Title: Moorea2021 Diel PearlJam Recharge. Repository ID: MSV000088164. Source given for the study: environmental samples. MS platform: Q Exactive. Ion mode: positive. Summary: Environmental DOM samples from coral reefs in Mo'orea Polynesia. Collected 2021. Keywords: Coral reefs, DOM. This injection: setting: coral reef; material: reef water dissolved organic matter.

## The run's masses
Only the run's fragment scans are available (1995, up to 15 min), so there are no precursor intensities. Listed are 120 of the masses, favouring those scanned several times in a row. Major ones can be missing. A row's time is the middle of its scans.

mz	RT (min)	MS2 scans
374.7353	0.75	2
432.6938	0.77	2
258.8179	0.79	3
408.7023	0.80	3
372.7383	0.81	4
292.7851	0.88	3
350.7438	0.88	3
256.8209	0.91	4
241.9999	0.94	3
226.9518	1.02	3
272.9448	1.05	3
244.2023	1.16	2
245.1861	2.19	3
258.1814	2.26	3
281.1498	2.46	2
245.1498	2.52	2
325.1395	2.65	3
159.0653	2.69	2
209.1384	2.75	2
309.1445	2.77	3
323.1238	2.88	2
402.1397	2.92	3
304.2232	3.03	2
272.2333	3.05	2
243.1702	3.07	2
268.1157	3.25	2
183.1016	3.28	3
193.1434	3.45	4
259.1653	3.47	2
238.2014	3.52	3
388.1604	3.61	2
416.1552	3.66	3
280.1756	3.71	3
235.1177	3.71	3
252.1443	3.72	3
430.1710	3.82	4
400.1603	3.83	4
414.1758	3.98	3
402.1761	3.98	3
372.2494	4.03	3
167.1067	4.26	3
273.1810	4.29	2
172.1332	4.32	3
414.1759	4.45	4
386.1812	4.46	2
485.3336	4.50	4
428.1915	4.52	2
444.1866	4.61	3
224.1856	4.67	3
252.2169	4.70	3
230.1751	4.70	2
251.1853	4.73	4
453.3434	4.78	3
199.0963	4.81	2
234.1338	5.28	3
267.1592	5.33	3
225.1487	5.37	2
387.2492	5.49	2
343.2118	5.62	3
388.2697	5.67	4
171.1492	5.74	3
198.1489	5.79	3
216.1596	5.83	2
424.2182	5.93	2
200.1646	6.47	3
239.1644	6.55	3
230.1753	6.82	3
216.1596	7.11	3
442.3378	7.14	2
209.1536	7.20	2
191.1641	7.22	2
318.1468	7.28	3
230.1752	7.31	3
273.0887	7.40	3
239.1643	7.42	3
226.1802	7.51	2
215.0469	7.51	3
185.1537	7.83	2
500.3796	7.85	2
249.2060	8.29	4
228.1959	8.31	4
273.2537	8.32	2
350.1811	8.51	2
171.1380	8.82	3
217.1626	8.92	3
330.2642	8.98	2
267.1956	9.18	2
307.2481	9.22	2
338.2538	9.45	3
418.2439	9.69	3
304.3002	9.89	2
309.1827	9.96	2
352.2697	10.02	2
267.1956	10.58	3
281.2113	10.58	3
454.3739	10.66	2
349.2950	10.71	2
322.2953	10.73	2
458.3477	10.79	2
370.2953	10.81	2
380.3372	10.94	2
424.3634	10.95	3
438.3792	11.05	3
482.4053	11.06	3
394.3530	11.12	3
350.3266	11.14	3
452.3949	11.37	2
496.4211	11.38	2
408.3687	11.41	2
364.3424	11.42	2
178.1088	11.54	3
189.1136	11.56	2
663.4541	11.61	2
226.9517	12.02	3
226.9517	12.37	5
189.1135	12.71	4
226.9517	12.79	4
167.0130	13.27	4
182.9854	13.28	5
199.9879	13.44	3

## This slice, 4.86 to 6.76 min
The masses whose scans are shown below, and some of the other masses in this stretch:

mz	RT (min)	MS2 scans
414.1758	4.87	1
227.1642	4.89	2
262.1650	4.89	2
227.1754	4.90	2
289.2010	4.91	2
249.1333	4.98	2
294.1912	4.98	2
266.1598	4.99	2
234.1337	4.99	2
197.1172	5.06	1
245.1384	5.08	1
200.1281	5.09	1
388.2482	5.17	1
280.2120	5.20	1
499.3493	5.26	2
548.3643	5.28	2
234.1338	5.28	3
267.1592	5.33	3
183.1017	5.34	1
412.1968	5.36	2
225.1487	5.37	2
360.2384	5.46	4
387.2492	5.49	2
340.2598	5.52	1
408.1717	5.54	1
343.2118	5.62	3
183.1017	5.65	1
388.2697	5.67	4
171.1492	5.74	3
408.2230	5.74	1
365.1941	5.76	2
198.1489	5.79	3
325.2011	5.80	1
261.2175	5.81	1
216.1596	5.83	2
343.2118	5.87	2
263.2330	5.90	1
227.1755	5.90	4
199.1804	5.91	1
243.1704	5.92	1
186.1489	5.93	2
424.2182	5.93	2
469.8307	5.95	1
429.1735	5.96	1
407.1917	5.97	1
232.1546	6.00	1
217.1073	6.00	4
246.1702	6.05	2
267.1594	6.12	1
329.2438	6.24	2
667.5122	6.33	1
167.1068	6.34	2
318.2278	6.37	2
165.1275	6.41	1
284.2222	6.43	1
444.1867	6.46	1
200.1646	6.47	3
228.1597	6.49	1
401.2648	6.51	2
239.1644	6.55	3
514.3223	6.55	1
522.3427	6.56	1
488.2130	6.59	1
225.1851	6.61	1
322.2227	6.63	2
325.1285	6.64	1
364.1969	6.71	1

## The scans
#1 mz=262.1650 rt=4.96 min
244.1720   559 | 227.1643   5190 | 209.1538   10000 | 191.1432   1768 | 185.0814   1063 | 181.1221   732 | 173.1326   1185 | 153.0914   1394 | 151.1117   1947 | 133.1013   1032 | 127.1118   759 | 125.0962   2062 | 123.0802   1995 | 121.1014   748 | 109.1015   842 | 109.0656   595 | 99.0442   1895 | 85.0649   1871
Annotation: Composition C12H24NO5+; not identified further. A better scan would help confirm this.

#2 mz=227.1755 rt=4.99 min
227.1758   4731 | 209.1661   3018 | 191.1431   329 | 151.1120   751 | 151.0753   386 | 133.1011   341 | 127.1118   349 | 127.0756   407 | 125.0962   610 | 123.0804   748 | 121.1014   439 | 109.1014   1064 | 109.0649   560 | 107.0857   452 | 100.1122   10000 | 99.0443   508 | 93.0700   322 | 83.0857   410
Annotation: Likely formula C12H22N2O2 ([M+H]+, ion C12H23N2O2+).
Assigned peaks: 83.0857 C6H11+ (C6H12N2O2 lost); 99.0443 C5H7O2+ (C7H16N2 lost); 100.1122 C6H14N+ (C6H9NO2 lost); 107.0857 C8H11+ (C4H12N2O2 lost); 109.0649 C7H9O+ (C5H14N2O lost); 109.1014 C8H13+ (C4H10N2O2 lost); 121.1014 C9H13+ (C3H10N2O2 lost); 123.0804 C8H11O+ (C4H12N2O lost); 125.0962 C8H13O+ (C4H10N2O lost); 127.0756 C7H11O2+ (C5H12N2 lost); 151.1120 C10H15O+ (C2H8N2O lost); 227.1758 C12H23N2O2+ (precursor)
Chance of each structure for C12H22N2O2 [M+H]+: 0.39 1,8-diazacyclotetradecane-2,7-dione, O=C1CCCCC(=O)NCCCCCCN1; 0.61 not listed

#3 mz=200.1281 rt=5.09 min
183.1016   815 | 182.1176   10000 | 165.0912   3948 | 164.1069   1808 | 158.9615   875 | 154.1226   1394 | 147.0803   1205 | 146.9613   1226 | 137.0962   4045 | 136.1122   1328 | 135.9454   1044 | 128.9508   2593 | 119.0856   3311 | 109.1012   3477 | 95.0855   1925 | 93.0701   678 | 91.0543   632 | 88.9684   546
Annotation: Likely formula C10H17NO3 ([M+H]+, ion C10H18NO3+).
Assigned peaks: 91.0543 C7H7+; 93.0701 C7H9+ (C3H9NO3 lost); 95.0855 C7H11+ (C3H7NO3 lost); 109.1012 C8H13+ (C2H5NO3 lost); 119.0856 C9H11+; 136.1122 C9H14N+ (CH2O2 + H2O lost); 137.0962 C9H13O+ (CH5NO2 lost); 147.0803 C10H11O+ (2 H2O + NH3 lost); 154.1226 C9H16NO+ (CH2O2 lost); 164.1069 C10H14NO+ (2 H2O lost); 165.0912 C10H13O2+ (H2O + NH3 lost); 182.1176 C10H16NO2+ (H2O lost); 183.1016 C10H15O3+ (NH3 lost)

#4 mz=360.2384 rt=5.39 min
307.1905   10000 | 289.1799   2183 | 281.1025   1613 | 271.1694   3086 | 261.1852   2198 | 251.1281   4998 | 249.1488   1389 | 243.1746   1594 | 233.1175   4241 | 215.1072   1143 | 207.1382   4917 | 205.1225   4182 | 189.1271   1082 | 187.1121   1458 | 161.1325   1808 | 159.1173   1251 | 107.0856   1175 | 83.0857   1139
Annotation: Likely formula C18H30O6 ([M+NH4]+, ion C18H34NO6+).
Assigned peaks: 83.0857 C6H11+; 107.0856 C8H11+; 159.1173 C12H15+; 161.1325 C12H17+; 187.1121 C13H15O+; 189.1271 C13H17O+; 243.1746 C17H23O+; 249.1488 C15H21O3+; 261.1852 C17H25O2+; 271.1694 C18H23O2+; 289.1799 C18H25O3+; 307.1905 C18H27O4+ (2 H2O + NH3 lost)

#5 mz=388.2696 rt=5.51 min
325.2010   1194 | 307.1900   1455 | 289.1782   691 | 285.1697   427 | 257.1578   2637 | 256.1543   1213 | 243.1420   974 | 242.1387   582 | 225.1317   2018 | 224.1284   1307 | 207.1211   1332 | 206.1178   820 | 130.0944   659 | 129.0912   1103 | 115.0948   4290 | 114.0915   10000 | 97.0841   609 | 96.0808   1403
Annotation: Ion formula probably C20H38NO6+. A better scan would help confirm this.
Assigned peaks: 129.0912 C7H13O2+; 206.1178 C12H16NO2+; 242.1387 C12H20NO4+ (C8H18O2 lost); 256.1543 C13H22NO4+ (C7H16O2 lost); 285.1697 C15H25O5+ (C5H13NO lost); 307.1900 C18H27O4+; 325.2010 C18H29O5+

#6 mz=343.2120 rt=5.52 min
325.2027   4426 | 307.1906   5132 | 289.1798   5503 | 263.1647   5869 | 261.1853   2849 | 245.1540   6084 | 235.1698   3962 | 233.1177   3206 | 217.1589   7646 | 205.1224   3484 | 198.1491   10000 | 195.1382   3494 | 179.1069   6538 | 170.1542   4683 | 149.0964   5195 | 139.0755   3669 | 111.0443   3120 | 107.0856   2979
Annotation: Likely formula C18H30O6 ([M+H]+, ion C18H31O6+).
Assigned peaks: 107.0856 C8H11+; 111.0443 C6H7O2+; 139.0755 C8H11O2+; 149.0964 C10H13O+ (C8H18O5 lost); 179.1069 C11H15O2+ (C7H16O4 lost); 195.1382 C12H19O2+ (C6H12O4 lost); 217.1589 C15H21O+; 235.1698 C15H23O2+ (C3H8O4 lost); 245.1540 C16H21O2+; 261.1853 C17H25O2+; 263.1647 C16H23O3+; 289.1798 C18H25O3+ (3 H2O lost); 307.1906 C18H27O4+ (2 H2O lost)

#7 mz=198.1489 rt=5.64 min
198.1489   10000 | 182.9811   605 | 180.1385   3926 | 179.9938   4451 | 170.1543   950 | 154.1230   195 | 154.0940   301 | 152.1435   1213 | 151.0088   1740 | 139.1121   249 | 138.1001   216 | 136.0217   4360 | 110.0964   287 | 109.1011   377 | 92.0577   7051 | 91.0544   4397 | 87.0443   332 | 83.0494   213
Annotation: Composition C11H20NO2+; not identified further.

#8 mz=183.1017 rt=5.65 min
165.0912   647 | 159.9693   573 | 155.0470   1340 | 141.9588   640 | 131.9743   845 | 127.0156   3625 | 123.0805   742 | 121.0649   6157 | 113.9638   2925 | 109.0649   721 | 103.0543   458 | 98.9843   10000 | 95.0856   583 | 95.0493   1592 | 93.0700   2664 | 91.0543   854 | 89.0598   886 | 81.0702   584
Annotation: Likely formula C10H14O3 ([M+H]+, ion C10H15O3+). Some main peaks are unassigned, so the spectrum may be mixed.

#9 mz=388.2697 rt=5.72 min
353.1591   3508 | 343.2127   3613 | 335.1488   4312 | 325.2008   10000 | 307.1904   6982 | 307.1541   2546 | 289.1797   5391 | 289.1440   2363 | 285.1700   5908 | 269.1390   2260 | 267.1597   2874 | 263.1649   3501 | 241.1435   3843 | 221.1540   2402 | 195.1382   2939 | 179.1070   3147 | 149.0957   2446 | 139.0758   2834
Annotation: Ion formula probably C20H38NO6+.
Assigned peaks: 139.0758 C8H11O2+; 149.0957 C10H13O+; 179.1070 C11H15O2+; 195.1382 C12H19O2+ (C8H19NO4 lost); 241.1435 C13H21O4+ (C7H17NO2 lost); 285.1700 C15H25O5+ (C5H13NO lost); 289.1797 C18H25O3+; 307.1904 C18H27O4+; 325.2008 C18H29O5+; 343.2127 C18H31O6+ (C2H7N lost)

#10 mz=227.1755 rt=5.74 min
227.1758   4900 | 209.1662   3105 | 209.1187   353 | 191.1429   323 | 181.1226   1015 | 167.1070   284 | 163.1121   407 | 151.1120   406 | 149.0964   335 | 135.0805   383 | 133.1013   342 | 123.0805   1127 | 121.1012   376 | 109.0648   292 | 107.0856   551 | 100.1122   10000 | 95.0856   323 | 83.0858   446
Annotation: Tentatively 1,8-diazacyclotetradecane-2,7-dione, O=C1CCCCC(=O)NCCCCCCN1 (C12H22N2O2, [M+H]+).
Assigned peaks: 83.0858 C6H11+ (C6H12N2O2 lost); 100.1122 C6H14N+ (C6H9NO2 lost); 107.0856 C8H11+ (C4H12N2O2 lost); 123.0805 C8H11O+ (C4H12N2O lost); 151.1120 C10H15O+ (C2H8N2O lost); 163.1121 C11H15O+; 181.1226 C11H17O2+ (CH6N2 lost); 227.1758 C12H23N2O2+ (precursor)
Chance of each structure for C12H22N2O2 [M+H]+: 0.64 1,8-diazacyclotetradecane-2,7-dione, O=C1CCCCC(=O)NCCCCCCN1; 0.36 not listed

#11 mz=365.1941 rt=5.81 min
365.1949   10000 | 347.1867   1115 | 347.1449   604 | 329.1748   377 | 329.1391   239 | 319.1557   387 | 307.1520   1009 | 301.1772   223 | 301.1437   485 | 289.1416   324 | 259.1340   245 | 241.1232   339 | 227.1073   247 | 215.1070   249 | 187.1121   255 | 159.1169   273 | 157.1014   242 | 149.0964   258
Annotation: Likely formula C18H30O6 ([M+Na]+, ion C18H30NaO6+). A better scan would help confirm this.
Assigned peaks: 149.0964 C10H13O+; 157.1014 C12H13+; 159.1169 C12H15+; 187.1121 C13H15O+; 227.1073 C15H15O2+; 241.1232 C16H17O2+; 259.1340 C16H19O3+; 289.1416 C15H22NaO4+ (C3H8O2 lost); 301.1772 C17H26NaO3+ (CH2O2 + H2O lost); 307.1520 C15H24NaO5+ (C3H6O lost); 365.1949 C18H30NaO6+ (precursor)

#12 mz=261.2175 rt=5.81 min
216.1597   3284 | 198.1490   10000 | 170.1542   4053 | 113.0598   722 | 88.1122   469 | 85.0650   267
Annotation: Composition C13H29N2O3+; not identified further.
Assigned peaks: 88.1122 C5H14N+ (C8H15NO3 lost); 113.0598 C6H9O2+; 170.1542 C10H20NO+ (C3H9NO2 lost); 198.1490 C11H20NO2+; 216.1597 C11H22NO3+ (C2H7N lost)

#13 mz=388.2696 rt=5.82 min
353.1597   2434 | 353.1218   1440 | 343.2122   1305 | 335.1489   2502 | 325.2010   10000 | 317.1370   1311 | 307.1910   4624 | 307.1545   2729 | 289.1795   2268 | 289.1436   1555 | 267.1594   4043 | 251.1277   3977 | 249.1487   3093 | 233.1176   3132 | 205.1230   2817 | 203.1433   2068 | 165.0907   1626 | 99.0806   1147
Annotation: Likely formula C20H34O6 ([M+NH4]+, ion C20H38NO6+).

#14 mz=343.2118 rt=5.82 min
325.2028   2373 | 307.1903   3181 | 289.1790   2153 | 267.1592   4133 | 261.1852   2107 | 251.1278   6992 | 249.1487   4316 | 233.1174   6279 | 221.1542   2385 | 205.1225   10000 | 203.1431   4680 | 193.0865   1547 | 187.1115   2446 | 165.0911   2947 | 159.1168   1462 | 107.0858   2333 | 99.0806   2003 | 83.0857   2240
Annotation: Ion formula probably C18H31O6+.
Assigned peaks: 83.0857 C6H11+; 99.0806 C6H11O+; 107.0858 C8H11+; 159.1168 C12H15+; 165.0911 C10H13O2+ (C8H18O4 lost); 187.1115 C13H15O+; 221.1542 C14H21O2+ (C4H10O4 lost); 249.1487 C15H21O3+; 261.1852 C17H25O2+; 267.1592 C15H23O4+ (C3H8O2 lost); 307.1903 C18H27O4+ (2 H2O lost)

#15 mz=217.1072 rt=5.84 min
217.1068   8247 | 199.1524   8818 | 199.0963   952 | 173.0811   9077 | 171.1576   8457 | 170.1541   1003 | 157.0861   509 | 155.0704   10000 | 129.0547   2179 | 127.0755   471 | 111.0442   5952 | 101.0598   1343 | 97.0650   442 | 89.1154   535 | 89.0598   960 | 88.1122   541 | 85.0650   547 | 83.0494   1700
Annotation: Likely formula C10H16O5 ([M+H]+, ion C10H17O5+). A better scan would help confirm this.
Assigned peaks: 83.0494 C5H7O+ (C5H10O4 lost); 85.0650 C5H9O+ (C5H8O4 lost); 89.0598 C4H9O2+ (C6H8O3 lost); 97.0650 C6H9O+ (C4H8O4 lost); 101.0598 C5H9O2+ (C5H8O3 lost); 111.0442 C6H7O2+ (C4H10O3 lost); 127.0755 C7H11O2+ (C3H6O3 lost); 129.0547 C6H9O3+ (C4H8O2 lost); 155.0704 C8H11O3+ (C2H6O2 lost); 157.0861 C8H13O3+ (C2H4O2 lost); 173.0811 C8H13O4+ (C2H4O lost); 199.0963 C10H15O4+ (H2O lost); 217.1068 C10H17O5+ (precursor)

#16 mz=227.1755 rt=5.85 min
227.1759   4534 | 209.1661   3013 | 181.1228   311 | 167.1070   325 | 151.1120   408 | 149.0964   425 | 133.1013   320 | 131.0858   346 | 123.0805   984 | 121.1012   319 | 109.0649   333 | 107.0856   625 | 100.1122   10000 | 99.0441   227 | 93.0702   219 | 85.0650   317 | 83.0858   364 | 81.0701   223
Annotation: Tentatively 1,8-diazacyclotetradecane-2,7-dione, O=C1CCCCC(=O)NCCCCCCN1 (C12H22N2O2, [M+H]+).
Assigned peaks: 100.1122 C6H14N+ (C6H9NO2 lost); 107.0856 C8H11+ (C4H12N2O2 lost); 123.0805 C8H11O+ (C4H12N2O lost); 149.0964 C10H13O+; 151.1120 C10H15O+ (C2H8N2O lost); 227.1759 C12H23N2O2+ (precursor)
Chance of each structure for C12H22N2O2 [M+H]+: 0.59 1,8-diazacyclotetradecane-2,7-dione, O=C1CCCCC(=O)NCCCCCCN1; 0.41 not listed

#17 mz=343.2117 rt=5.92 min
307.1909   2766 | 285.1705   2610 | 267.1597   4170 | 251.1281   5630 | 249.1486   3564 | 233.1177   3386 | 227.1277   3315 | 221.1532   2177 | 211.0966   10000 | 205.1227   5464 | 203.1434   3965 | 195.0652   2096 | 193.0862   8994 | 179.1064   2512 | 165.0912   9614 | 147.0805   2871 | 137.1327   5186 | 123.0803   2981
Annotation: Likely formula C18H30O6 ([M+H]+, ion C18H31O6+).
Assigned peaks: 123.0803 C8H11O+; 137.1327 C10H17+; 147.0805 C10H11O+; 165.0912 C10H13O2+ (C8H18O4 lost); 179.1064 C11H15O2+ (C7H16O4 lost); 211.0966 C11H15O4+ (C7H16O2 lost); 221.1532 C14H21O2+ (C4H10O4 lost); 227.1277 C12H19O4+ (C6H12O2 lost); 249.1486 C15H21O3+; 267.1597 C15H23O4+ (C3H8O2 lost); 285.1705 C15H25O5+ (C3H6O lost); 307.1909 C18H27O4+ (2 H2O lost)

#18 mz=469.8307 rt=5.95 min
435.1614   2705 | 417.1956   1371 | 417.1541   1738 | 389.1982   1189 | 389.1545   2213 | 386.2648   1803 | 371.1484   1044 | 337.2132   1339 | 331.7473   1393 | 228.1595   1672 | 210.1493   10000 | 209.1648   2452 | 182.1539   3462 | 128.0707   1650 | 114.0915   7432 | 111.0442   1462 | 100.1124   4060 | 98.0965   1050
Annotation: By mass alone: 128.0707 C6H10NO2+, 114.0915 C6H12NO+, 111.0442 C6H7O2+, 100.1124 C6H14N+, 98.0965 C6H12N+. No formula scored well. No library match.

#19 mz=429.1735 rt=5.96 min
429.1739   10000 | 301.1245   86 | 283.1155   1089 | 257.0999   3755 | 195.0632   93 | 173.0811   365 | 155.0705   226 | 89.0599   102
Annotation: Tentatively O=C(O)CCCCC(=O)OCCOCCOCCOC(=O)CCCCC(=O)O or a related isomer (C18H30O10, [M+Na]+). Class: Carboxylic acids and derivatives.
Assigned peaks: 155.0705 C8H11O3+; 173.0811 C8H13O4+; 257.0999 C10H18NaO6+ (C8H12O4 lost); 283.1155 C12H20NaO6+ (C6H10O4 lost); 429.1739 C18H30NaO10+ (precursor)
Chance of each structure for C18H30O10 [M+Na]+: 0.38 O=C(O)CCCCC(=O)OCCOCCOCCOC(=O)CCCCC(=O)O; 0.62 not listed

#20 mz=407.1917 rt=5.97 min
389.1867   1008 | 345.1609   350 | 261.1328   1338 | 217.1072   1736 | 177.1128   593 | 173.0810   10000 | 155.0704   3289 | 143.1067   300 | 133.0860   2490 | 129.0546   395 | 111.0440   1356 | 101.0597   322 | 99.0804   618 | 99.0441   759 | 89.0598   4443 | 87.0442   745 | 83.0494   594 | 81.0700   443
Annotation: Appears at about the same time as scan 19, and the two masses fit one molecule, C18H30O10, as [M+Na]+ there and [M+H]+ here. The ion is then C18H31O10+.
Assigned peaks: 81.0700 C6H9+; 83.0494 C5H7O+; 87.0442 C4H7O2+; 89.0598 C4H9O2+; 99.0441 C5H7O2+; 99.0804 C6H11O+; 111.0440 C6H7O2+; 133.0860 C6H13O3+; 155.0704 C8H11O3+; 173.0810 C8H13O4+; 177.1128 C8H17O4+; 217.1072 C10H17O5+ (C8H14O5 lost); 261.1328 C12H21O6+ (C6H10O4 lost)

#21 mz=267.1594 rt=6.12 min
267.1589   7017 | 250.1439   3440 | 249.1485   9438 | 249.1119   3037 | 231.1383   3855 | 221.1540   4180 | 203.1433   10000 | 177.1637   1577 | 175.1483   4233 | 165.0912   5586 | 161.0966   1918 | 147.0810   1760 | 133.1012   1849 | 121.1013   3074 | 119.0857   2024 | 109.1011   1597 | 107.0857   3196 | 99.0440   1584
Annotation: Level 3: related to the [M+H]+ ion of parthenolide, C=C1C(=O)OC2C1CCC(C)=CCCC1(C)OC21, with +H2O (+18.0106 Da). (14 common, 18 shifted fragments) That gives C15H23O4+. Treat the relationship as a lead only.
Assigned peaks: 107.0857 C8H11+ (C7H12O4 lost); 109.1011 C8H13+ (C7H10O4 lost); 119.0857 C9H11+ (C6H12O4 lost); 121.1013 C9H13+ (C6H10O4 lost); 133.1012 C10H13+ (C5H10O4 lost); 147.0810 C10H11O+ (C5H12O3 lost); 161.0966 C11H13O+ (C4H10O3 lost); 165.0912 C10H13O2+ (C5H10O2 lost); 175.1483 C13H19+ (C2H4O4 lost); 203.1433 C14H19O+ (CH2O2 + H2O lost); 221.1540 C14H21O2+ (CH2O2 lost); 231.1383 C15H19O2+ (2 H2O lost); 249.1485 C15H21O3+ (H2O lost); 267.1589 C15H23O4+ (precursor)

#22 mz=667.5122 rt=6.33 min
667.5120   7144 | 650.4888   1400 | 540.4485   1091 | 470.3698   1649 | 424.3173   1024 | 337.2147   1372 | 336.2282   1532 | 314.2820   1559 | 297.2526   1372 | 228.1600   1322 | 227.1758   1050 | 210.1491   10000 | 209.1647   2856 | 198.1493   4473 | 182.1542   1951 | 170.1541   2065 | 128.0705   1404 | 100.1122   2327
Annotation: Likely formula C35H66N6O6 ([M+H]+, ion C35H67N6O6+).
Assigned peaks: 100.1122 C6H14N+; 128.0705 C6H10NO2+; 170.1541 C10H20NO+; 182.1542 C11H20NO+; 198.1493 C11H20NO2+; 209.1647 C12H21N2O+; 210.1491 C12H20NO2+; 227.1758 C12H23N2O2+; 228.1600 C12H22NO3+; 336.2282 C18H30N3O3+; 337.2147 C19H25N6+; 424.3173 C23H42N3O4+; 470.3698 C24H48N5O4+ (C11H19NO2 lost); 540.4485 C29H58N5O4+ (C6H9NO2 lost); 667.5120 C35H67N6O6+ (precursor)

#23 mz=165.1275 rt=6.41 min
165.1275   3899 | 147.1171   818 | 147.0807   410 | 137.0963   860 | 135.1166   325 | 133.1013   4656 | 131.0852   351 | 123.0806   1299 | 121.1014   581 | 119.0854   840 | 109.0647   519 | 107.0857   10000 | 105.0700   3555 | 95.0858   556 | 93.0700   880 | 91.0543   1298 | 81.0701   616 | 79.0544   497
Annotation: Composition C11H17O+; not identified further.
Assigned peaks: 79.0544 C6H7+ (C5H10O lost); 81.0701 C6H9+ (C5H8O lost); 91.0543 C7H7+ (C4H10O lost); 93.0700 C7H9+ (C4H8O lost); 95.0858 C7H11+ (C4H6O lost); 105.0700 C8H9+ (C3H8O lost); 107.0857 C8H11+ (C3H6O lost); 109.0647 C7H9O+ (C4H8 lost); 119.0854 C9H11+ (C2H6O lost); 121.1014 C9H13+ (C2H4O lost); 123.0806 C8H11O+ (C3H6 lost); 133.1013 C10H13+ (CH4O lost); 137.0963 C9H13O+ (C2H4 lost); 147.1171 C11H15+ (H2O lost); 165.1275 C11H17O+ (precursor)

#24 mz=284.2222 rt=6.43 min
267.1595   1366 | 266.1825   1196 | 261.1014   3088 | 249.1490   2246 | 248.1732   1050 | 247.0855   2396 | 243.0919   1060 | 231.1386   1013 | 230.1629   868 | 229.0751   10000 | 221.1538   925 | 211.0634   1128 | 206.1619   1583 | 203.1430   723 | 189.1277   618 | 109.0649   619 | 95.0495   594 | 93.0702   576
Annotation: Ion formula probably C16H30NO3+. A better scan would help confirm this. Some main peaks are unassigned, so the spectrum may be mixed.

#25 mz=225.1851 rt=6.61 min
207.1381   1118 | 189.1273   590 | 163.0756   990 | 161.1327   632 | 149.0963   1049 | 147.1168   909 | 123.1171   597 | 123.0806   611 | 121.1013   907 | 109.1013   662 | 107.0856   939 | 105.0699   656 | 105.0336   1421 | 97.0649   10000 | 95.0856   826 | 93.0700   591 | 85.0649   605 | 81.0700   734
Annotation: Composition C14H25O2+; not identified further.
Assigned peaks: 81.0700 C6H9+ (C8H16O2 lost); 85.0649 C5H9O+ (C9H16O lost); 93.0700 C7H9+ (C7H16O2 lost); 95.0856 C7H11+ (C7H14O2 lost); 97.0649 C6H9O+ (C8H16O lost); 105.0699 C8H9+; 107.0856 C8H11+ (C6H14O2 lost); 109.1013 C8H13+ (C6H12O2 lost); 121.1013 C9H13+ (C5H12O2 lost); 123.0806 C8H11O+ (C6H14O lost); 123.1171 C9H15+ (C5H10O2 lost); 147.1168 C11H15+; 161.1327 C12H17+

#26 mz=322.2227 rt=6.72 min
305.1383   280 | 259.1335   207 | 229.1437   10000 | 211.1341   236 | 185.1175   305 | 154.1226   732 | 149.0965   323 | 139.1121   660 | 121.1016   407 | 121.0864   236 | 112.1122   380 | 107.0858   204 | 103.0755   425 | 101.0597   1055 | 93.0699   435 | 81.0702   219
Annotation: Likely formula C15H28O6 ([M+NH4]+, ion C15H32NO6+).
Assigned peaks: 93.0699 C7H9+; 101.0597 C5H9O2+; 103.0755 C5H11O2+; 121.1016 C9H13+; 139.1121 C9H15O+; 154.1226 C9H16NO+; 229.1437 C12H21O4+
Chance of each structure for C15H28O6 [M+NH4]+: 0.16 COCCOCCOC(=O)CCCCCCCCC(=O)O (in silico); 0.84 not listed

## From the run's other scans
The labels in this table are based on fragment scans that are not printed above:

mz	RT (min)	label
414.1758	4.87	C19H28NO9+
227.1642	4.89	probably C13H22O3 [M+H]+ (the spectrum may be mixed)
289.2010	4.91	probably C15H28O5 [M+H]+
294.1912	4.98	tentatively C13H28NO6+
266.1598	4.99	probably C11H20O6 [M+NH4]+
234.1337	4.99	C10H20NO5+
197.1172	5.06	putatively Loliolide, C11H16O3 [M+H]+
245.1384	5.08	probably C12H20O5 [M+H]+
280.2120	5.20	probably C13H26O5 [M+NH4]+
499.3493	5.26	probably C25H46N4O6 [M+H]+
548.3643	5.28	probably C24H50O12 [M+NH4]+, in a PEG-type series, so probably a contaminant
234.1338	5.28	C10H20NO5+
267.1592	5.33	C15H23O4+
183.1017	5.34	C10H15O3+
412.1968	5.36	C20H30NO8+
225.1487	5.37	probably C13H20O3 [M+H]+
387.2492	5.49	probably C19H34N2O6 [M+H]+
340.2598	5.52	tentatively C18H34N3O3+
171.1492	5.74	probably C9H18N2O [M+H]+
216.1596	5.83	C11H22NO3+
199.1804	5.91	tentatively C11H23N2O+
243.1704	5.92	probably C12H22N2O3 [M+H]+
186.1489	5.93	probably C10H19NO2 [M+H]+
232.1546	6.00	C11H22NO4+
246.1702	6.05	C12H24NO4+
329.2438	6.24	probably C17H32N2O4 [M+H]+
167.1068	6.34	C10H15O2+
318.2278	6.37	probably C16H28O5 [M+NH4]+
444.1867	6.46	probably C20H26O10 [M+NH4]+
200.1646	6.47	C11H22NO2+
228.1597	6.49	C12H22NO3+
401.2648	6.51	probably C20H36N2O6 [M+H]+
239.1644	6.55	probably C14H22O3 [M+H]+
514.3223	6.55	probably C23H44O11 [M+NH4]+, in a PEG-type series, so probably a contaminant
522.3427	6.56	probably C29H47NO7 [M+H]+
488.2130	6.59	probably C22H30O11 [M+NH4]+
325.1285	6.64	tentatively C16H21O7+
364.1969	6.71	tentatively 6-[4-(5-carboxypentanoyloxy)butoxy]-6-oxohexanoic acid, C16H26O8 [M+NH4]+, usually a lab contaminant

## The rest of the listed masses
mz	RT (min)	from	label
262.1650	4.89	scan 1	probably C12H24NO5+
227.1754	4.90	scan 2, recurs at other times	probably C12H22N2O2 [M+H]+ (perhaps background, or a peak's tail)
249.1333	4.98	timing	probably [M+H]+ of the molecule that gives 266.1598 (C11H20O6)
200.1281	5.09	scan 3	probably C10H17NO3 [M+H]+
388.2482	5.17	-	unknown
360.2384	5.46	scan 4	probably C18H30O6 [M+NH4]+
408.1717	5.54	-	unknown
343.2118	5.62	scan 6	probably C18H30O6 [M+H]+
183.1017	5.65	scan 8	probably C10H14O3 [M+H]+ (the spectrum may be mixed)
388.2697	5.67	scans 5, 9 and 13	probably C20H34O6 [M+NH4]+
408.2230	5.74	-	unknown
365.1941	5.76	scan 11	probably C18H30O6 [M+Na]+
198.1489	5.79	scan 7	probably C11H20NO2+
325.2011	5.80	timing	probably [M+H-H2O]+ of the molecule that gives 343.2118 (C18H30O6)
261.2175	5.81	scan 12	C13H29N2O3+
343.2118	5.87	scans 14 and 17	probably C18H30O6 [M+H]+
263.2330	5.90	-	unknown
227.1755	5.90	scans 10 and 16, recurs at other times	tentatively 1,8-diazacyclotetradecane-2,7-dione, C12H22N2O2 [M+H]+, usually a lab contaminant (perhaps background, or a peak's tail)
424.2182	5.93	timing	probably [M+NH4]+ of the molecule that gives 429.1735 (tentatively O=C(O)CCCCC(=O)OCCOCCOCCOC(=O)CCCCC(=O)O or an isomer), usually a lab contaminant
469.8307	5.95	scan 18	unknown
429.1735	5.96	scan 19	tentatively O=C(O)CCCCC(=O)OCCOCCOCCOC(=O)CCCCC(=O)O or an isomer, C18H30O10 [M+Na]+, usually a lab contaminant
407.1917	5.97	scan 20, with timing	probably [M+H]+ of the molecule that gives 429.1735 (tentatively O=C(O)CCCCC(=O)OCCOCCOCCOC(=O)CCCCC(=O)O or an isomer), usually a lab contaminant
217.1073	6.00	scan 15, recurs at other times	probably C10H16O5 [M+H]+ (perhaps background, or a peak's tail)
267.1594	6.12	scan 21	C15H23O4+
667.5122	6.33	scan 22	probably C35H66N6O6 [M+H]+
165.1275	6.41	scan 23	C11H17O+
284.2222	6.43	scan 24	tentatively C16H30NO3+ (the spectrum may be mixed)
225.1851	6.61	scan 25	C14H25O2+
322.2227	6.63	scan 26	probably C15H28O6 [M+NH4]+

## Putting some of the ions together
- At 4.99 min, 2 masses probably come from one molecule, C11H20O6: 266.1598 [M+NH4]+ and 249.1333 [M+H]+.
- At 5.87 min, 2 masses probably come from one molecule, C18H30O6: 343.2118 [M+H]+ and 325.2011 [M+H-H2O]+.
- At 5.96 min, 3 masses probably come from one molecule, tentatively O=C(O)CCCCC(=O)OCCOCCOCCOC(=O)CCCCC(=O)O or an isomer (C18H30O10), usually a lab contaminant: 429.1735 [M+Na]+, 407.1917 [M+H]+ and 424.2182 [M+NH4]+.